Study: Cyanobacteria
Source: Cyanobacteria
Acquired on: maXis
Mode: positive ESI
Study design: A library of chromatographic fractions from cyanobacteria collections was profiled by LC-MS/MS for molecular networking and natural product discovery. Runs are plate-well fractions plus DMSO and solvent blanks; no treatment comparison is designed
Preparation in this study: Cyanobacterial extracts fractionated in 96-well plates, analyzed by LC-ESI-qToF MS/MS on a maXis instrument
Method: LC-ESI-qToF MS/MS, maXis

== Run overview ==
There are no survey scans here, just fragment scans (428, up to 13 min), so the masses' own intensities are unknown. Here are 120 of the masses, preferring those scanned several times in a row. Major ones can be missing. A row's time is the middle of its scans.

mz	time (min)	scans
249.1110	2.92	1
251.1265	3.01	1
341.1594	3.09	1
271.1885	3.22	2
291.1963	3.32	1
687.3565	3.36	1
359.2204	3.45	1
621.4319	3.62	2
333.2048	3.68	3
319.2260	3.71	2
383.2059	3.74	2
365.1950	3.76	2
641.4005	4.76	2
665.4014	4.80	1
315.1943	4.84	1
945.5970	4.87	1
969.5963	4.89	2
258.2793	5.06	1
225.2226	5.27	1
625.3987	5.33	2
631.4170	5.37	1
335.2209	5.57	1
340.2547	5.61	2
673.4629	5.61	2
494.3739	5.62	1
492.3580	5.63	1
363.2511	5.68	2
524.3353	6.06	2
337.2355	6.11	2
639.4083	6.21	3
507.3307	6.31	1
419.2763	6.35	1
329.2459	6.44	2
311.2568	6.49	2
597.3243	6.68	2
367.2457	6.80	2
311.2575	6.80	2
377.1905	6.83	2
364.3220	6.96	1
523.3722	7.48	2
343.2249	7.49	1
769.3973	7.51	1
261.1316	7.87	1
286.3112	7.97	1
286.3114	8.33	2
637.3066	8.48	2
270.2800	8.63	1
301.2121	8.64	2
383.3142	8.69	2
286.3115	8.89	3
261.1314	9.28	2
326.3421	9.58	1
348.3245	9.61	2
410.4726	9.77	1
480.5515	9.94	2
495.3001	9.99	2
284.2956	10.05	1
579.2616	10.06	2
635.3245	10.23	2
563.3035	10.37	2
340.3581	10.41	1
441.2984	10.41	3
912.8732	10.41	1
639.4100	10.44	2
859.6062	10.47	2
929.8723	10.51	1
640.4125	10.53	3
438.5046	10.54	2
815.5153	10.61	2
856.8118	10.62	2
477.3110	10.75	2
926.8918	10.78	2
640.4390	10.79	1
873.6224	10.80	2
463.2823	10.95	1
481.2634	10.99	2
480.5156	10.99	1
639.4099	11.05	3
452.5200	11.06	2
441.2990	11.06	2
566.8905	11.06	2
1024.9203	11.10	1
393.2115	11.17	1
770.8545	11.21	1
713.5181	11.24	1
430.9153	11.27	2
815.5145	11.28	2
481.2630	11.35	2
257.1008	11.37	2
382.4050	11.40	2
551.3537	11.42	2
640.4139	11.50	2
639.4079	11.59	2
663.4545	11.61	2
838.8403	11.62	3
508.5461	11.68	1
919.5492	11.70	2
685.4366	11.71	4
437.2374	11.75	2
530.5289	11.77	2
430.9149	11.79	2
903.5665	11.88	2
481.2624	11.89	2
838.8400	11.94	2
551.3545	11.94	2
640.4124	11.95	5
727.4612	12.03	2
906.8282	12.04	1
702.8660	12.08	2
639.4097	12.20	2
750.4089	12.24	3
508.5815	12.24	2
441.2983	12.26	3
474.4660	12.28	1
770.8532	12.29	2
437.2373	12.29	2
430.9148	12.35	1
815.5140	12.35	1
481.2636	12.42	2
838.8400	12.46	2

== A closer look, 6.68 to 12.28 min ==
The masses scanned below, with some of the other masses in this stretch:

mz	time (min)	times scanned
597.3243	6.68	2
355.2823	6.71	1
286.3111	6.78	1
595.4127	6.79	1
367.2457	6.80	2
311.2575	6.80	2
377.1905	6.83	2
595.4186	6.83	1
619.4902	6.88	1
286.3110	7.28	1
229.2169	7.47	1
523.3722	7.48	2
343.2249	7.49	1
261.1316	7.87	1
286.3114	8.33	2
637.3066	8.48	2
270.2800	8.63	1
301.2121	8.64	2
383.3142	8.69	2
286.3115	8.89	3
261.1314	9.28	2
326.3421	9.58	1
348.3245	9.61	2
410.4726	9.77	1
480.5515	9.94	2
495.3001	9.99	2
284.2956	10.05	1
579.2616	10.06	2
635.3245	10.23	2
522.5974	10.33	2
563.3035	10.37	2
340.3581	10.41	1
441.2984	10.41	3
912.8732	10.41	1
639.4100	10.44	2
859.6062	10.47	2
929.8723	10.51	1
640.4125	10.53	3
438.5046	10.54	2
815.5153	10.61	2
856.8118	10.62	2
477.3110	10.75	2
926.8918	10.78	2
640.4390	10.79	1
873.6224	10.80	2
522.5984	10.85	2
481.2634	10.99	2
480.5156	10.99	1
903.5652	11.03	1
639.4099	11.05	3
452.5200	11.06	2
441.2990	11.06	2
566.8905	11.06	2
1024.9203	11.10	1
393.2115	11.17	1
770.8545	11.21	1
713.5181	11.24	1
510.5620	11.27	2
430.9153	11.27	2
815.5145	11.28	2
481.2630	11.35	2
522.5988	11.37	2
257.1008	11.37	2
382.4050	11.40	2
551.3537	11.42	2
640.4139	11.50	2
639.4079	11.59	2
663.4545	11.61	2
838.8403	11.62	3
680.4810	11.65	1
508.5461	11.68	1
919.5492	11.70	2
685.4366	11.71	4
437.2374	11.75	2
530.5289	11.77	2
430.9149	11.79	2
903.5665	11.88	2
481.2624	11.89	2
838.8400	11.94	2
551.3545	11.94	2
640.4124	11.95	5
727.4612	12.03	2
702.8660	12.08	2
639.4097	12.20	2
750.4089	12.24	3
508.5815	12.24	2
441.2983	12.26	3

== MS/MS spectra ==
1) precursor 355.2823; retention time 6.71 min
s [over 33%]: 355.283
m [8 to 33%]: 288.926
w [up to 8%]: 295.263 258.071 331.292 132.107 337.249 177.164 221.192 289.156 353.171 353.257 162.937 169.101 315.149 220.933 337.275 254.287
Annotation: Mass differences fit C2H4O2 to 295.263. Ion formula probably C21H39O4+. This scan alone may not settle the call.

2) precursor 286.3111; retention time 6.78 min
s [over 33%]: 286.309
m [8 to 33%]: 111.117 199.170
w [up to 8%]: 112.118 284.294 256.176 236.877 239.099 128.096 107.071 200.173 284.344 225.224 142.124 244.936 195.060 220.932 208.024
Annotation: Ion formula probably C18H40NO+. This scan alone may not settle the call.

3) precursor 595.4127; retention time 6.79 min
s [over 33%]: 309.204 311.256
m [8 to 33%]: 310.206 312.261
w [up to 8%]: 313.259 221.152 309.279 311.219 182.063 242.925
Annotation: Ion formula probably C32H60NaO8+. (p = 0.79)

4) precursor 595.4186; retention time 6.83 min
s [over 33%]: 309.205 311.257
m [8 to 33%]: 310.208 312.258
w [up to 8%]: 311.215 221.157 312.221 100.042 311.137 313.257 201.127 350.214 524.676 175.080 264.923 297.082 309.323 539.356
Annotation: Ion formula probably C32H60NaO8+. (p = 0.79)

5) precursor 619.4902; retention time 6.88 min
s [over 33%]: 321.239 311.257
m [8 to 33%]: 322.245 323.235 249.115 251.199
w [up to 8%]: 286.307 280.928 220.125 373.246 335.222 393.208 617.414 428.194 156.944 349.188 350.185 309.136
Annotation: Ion formula probably C36H68NaO6+. This scan alone may not settle the call. (p = 0.73)

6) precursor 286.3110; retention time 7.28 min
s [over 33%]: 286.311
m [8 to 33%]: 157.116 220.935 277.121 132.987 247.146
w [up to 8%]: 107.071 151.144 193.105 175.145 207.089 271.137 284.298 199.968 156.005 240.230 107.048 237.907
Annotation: Composition C18H40NO+; not identified further. This scan alone may not settle the call.

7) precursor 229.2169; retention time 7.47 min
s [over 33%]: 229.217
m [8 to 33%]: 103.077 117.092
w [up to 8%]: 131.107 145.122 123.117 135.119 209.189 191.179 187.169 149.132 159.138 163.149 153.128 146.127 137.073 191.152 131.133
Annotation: Assigned ions: 187.169 C11H23O2+, 145.122 C8H17O2+, 131.107 C7H15O2+, 123.117 C9H15+, 117.092 C6H13O2+, 103.077 C5H11O2+. Composition C14H29O2+; not identified further. (p = 0.97)

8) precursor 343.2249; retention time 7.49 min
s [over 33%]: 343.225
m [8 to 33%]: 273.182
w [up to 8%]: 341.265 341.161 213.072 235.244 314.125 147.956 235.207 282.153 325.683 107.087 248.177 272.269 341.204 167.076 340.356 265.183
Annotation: Ion formula probably C22H31O3+. This scan alone may not settle the call.

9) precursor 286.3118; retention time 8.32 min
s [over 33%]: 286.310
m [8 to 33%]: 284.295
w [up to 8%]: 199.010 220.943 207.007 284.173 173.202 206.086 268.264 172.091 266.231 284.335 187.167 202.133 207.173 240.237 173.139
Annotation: Ion formula probably C18H40NO+. This scan alone may not settle the call.

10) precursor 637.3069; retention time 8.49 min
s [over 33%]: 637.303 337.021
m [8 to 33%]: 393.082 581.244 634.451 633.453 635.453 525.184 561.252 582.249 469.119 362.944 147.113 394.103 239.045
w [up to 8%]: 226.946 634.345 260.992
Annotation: Mass differences fit C4H8 to 581.244. Ion formula probably C33H51O8P2+. This scan alone may not settle the call.

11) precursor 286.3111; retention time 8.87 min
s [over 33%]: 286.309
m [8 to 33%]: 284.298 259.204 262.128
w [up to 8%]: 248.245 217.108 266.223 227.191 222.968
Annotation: Composition C18H40NO+; not identified further. This scan alone may not settle the call.

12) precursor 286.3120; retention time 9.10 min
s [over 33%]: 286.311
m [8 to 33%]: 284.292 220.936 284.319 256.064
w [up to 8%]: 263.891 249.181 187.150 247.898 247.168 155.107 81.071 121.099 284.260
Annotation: Ion formula probably C18H40NO+. This scan alone may not settle the call.

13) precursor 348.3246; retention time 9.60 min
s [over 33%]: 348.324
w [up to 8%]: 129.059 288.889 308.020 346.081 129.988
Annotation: Composition C21H43NNaO+; not identified further. This ion alone may not settle the call.

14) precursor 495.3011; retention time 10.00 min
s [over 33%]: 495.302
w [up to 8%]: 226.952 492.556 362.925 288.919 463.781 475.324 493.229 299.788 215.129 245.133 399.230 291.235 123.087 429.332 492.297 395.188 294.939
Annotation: Composition C29H45NaO3P+; not identified further. This ion alone may not settle the call.

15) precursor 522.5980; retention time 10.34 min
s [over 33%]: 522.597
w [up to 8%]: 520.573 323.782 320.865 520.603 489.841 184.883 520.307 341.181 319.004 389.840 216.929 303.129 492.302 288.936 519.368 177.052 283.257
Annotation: Ion formula probably C36H76N+. This scan alone may not settle the call.

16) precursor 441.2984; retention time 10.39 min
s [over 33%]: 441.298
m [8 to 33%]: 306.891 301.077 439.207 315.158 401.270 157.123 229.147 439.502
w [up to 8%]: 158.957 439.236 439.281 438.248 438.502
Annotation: Ion formula probably C26H42NaO4+. This scan alone may not settle the call.

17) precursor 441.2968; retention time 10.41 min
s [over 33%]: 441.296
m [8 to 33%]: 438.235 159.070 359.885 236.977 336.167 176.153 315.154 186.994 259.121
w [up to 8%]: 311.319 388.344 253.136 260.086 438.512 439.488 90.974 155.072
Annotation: Ion formula probably C26H42NaO4+. This scan alone may not settle the call.

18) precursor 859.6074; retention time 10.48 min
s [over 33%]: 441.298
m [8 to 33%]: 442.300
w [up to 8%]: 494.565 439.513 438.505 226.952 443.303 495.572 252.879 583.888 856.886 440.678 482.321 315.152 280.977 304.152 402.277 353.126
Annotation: Composition C52H84NaO8+; not identified further. (p = 0.99) Likely class: Benzene and substituted derivatives.

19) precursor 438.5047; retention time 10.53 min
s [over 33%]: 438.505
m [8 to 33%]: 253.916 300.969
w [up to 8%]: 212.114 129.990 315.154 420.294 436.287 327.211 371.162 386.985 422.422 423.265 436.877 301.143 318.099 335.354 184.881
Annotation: Ion formula probably C30H64N+. This scan alone may not settle the call.

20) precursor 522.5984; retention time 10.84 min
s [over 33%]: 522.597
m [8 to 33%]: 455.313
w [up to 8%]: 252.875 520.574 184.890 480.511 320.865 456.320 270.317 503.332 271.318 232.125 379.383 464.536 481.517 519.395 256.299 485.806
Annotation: Ion formula probably C36H76N+. This scan alone may not settle the call.

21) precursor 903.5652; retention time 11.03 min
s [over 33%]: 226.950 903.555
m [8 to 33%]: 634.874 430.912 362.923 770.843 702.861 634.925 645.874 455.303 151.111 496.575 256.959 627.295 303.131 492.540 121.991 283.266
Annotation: Ion formula probably C55H75N4O7+. This scan alone may not settle the call. Much of the strong signal is not assigned to this ion.

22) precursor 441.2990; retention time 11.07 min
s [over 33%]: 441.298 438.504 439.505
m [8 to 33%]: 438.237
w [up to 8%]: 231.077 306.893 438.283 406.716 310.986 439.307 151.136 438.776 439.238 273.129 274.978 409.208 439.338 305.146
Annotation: Ion formula probably C26H42NaO4+. Much of the strong signal is not assigned to this ion.

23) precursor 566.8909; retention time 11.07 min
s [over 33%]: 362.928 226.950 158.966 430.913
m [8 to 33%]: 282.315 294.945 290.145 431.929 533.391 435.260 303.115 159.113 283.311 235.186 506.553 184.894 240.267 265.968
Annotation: Likely salt cluster ion. This scan alone may not settle the call. (p = 0.72)

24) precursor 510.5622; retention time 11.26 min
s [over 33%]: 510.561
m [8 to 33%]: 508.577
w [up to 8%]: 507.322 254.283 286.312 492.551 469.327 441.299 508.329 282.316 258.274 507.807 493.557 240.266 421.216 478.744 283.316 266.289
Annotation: Mass differences fit H2O to 492.551. Ion formula probably C34H72NO+. This scan alone may not settle the call.

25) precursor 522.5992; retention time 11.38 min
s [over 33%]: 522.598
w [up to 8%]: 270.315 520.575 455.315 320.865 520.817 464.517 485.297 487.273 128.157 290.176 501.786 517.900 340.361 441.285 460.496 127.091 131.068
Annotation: Ion formula probably C36H76N+. This scan alone may not settle the call.

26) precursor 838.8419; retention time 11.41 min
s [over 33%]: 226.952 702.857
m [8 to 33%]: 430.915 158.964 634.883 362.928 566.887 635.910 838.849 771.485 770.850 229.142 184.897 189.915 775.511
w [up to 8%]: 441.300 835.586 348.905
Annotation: Likely salt cluster ion. This scan alone may not settle the call. (p = 0.91)

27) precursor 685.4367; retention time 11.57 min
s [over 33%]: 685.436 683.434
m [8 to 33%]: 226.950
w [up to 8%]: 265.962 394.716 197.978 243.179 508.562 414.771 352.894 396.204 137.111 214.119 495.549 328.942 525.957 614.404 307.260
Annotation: Composition C42H63NaO4P+; not identified further. This ion alone may not settle the call.

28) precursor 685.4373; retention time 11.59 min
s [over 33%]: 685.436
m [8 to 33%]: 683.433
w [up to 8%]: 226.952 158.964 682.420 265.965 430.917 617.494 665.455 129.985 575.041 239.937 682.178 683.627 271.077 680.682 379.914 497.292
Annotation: Composition C42H63NaO4P+; not identified further. This ion alone may not settle the call.

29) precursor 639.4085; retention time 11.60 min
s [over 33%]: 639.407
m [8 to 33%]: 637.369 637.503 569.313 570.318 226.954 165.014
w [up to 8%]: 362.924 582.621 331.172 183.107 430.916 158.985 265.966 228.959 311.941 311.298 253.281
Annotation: Ion formula probably C33H60NaO10+. This scan alone may not settle the call.

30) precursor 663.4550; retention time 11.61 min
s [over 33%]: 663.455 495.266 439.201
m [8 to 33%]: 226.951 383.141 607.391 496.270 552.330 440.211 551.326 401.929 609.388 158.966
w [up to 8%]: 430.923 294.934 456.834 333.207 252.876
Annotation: Assigned ions: 607.391 C38H56O4P+, 495.266 C30H40O4P+, 439.201 C26H32O4P+, 383.141 C22H24O4P+. Composition C42H64O4P+; not identified further. (p = 0.98).
Chance of each structure for C42H63O4P [M+H]+:
Tris(2,4-di-tert-butylphenyl)phosphate, CC(C)(C)c1ccc(OP(=O)(Oc2ccc(C(C)(C)C)cc2C(C)(C)C)Oc2ccc(C(C)(C)C)cc2C(C)(C)C)c(C(C)(C)C)c1, p=0.18
none of these, p=0.82

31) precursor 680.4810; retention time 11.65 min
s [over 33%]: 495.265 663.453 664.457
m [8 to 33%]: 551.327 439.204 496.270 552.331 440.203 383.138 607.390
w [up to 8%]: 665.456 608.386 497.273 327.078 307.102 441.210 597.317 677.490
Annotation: Mass differences fit NH3 to 663.453. Fragment formulas: 663.453 C42H64O4P+, 495.265 C30H40O4P+. Likely Tris(2,4-di-tert-butylphenyl)phosphate, CC(C)(C)c1ccc(OP(=O)(Oc2ccc(C(C)(C)C)cc2C(C)(C)C)Oc2ccc(C(C)(C)C)cc2C(C)(C)C)c(C(C)(C)C)c1 (C42H63O4P, [M+NH4]+). (p = 0.78).
Chance of each structure for C42H63O4P [M+NH4]+:
Tris(2,4-di-tert-butylphenyl)phosphate, CC(C)(C)c1ccc(OP(=O)(Oc2ccc(C(C)(C)C)cc2C(C)(C)C)Oc2ccc(C(C)(C)C)cc2C(C)(C)C)c(C(C)(C)C)c1, p=0.78
none of these, p=0.22

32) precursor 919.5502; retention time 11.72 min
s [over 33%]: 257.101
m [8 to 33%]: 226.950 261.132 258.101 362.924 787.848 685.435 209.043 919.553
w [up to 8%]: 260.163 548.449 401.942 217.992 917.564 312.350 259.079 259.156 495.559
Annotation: Ion formula probably C47H85O13P2+. This scan alone may not settle the call. (p = 0.73)

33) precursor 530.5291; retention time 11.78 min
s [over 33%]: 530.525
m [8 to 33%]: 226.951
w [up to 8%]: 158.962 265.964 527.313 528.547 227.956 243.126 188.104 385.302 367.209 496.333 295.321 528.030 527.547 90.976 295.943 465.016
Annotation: Ion formula probably C34H69NNaO+. This ion alone may not settle the call.

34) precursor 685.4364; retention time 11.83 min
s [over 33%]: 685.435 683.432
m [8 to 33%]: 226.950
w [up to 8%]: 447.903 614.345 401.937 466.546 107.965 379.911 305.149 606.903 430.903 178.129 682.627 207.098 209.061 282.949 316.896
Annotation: Comes out with scan 31, and the two masses fit one molecule, C42H63O4P, as [M+NH4]+ there and [M+Na]+ here. The ion is then C42H63NaO4P+.

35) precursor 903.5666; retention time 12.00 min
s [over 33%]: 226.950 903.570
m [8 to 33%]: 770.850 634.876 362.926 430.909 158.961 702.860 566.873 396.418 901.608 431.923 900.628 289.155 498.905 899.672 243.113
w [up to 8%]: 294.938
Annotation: Ion formula probably C55H75N4O7+. This scan alone may not settle the call. Much of the strong signal is not assigned to this ion.

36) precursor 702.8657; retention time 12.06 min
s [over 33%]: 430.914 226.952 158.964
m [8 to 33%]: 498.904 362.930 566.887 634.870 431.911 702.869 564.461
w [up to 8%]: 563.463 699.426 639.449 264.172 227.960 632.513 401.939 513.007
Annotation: Likely salt cluster ion. (p = 0.91)

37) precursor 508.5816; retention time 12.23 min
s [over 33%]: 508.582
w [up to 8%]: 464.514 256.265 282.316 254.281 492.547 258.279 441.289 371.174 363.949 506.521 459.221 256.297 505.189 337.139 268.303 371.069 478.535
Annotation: Ion formula probably C35H74N+.

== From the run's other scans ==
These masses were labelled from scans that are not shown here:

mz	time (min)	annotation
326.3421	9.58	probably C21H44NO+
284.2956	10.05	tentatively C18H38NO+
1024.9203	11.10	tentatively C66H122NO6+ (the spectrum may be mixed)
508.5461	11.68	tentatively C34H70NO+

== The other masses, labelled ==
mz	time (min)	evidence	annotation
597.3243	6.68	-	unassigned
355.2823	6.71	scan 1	tentatively C21H39O4+
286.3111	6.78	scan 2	tentatively C18H40NO+
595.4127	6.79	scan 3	tentatively C32H60NaO8+
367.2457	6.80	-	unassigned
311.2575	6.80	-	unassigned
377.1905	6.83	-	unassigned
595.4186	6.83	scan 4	tentatively C32H60NaO8+
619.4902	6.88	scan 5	tentatively C36H68NaO6+
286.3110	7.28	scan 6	probably C18H40NO+
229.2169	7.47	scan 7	C14H29O2+
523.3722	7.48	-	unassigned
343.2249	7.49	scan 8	tentatively C22H31O3+
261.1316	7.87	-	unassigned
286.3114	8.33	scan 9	tentatively C18H40NO+
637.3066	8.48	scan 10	tentatively C33H51O8P2+
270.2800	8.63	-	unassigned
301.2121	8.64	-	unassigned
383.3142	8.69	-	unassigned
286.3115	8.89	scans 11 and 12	probably C18H40NO+
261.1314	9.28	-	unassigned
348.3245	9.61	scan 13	probably C21H43NNaO+
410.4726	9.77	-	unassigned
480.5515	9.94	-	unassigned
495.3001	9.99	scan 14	probably C29H45NaO3P+
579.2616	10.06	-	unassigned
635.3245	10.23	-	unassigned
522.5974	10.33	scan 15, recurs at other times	tentatively C36H76N+ (perhaps background, or a peak's tail)
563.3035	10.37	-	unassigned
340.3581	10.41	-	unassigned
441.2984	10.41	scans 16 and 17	tentatively C26H42NaO4+
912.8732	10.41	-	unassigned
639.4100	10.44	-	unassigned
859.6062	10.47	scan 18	C52H84NaO8+
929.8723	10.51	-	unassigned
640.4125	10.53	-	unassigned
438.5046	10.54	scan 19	tentatively C30H64N+
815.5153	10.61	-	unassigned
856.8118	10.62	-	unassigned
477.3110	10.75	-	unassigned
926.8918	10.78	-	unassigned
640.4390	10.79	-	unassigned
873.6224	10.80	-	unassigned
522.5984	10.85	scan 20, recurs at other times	tentatively C36H76N+ (perhaps background, or a peak's tail)
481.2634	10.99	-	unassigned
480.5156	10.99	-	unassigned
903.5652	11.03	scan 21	tentatively C55H75N4O7+ (the spectrum may be mixed)
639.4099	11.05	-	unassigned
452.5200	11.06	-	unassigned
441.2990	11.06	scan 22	tentatively C26H42NaO4+ (the spectrum may be mixed)
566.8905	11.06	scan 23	probably a salt cluster ion
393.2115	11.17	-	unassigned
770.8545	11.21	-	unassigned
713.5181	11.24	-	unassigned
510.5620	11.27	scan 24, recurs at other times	tentatively C34H72NO+ (perhaps background, or a peak's tail)
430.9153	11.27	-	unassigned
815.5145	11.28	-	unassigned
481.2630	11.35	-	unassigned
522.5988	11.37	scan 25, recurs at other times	tentatively C36H76N+ (perhaps background, or a peak's tail)
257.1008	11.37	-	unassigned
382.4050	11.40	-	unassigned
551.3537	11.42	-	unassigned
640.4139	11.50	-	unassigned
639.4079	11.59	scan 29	tentatively C33H60NaO10+
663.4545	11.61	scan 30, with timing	probably [M+H]+ of the molecule that gives 680.4810 (likely Tris(2,4-di-tert-butylphenyl)phosphate), usually a lab contaminant
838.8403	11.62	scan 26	probably a salt cluster ion
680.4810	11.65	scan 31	likely Tris(2,4-di-tert-butylphenyl)phosphate, C42H63O4P [M+NH4]+, usually a lab contaminant
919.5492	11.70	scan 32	tentatively C47H85O13P2+
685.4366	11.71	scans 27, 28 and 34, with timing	probably [M+Na]+ of the molecule that gives 680.4810 (likely Tris(2,4-di-tert-butylphenyl)phosphate), usually a lab contaminant
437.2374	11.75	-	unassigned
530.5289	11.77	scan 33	tentatively C34H69NNaO+
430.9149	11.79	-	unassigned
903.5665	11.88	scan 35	tentatively C55H75N4O7+ (the spectrum may be mixed)
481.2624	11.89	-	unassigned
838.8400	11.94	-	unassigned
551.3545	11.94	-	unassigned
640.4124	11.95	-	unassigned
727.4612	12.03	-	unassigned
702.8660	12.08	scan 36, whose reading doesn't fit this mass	unassigned
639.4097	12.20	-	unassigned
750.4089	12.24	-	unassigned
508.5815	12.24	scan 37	tentatively C35H74N+
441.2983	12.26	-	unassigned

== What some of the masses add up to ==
- At 11.65 min, 3 masses probably come from one molecule, likely Tris(2,4-di-tert-butylphenyl)phosphate (C42H63O4P), usually a lab contaminant: 680.4810 [M+NH4]+, 663.4545 [M+H]+ and 685.4366 [M+Na]+.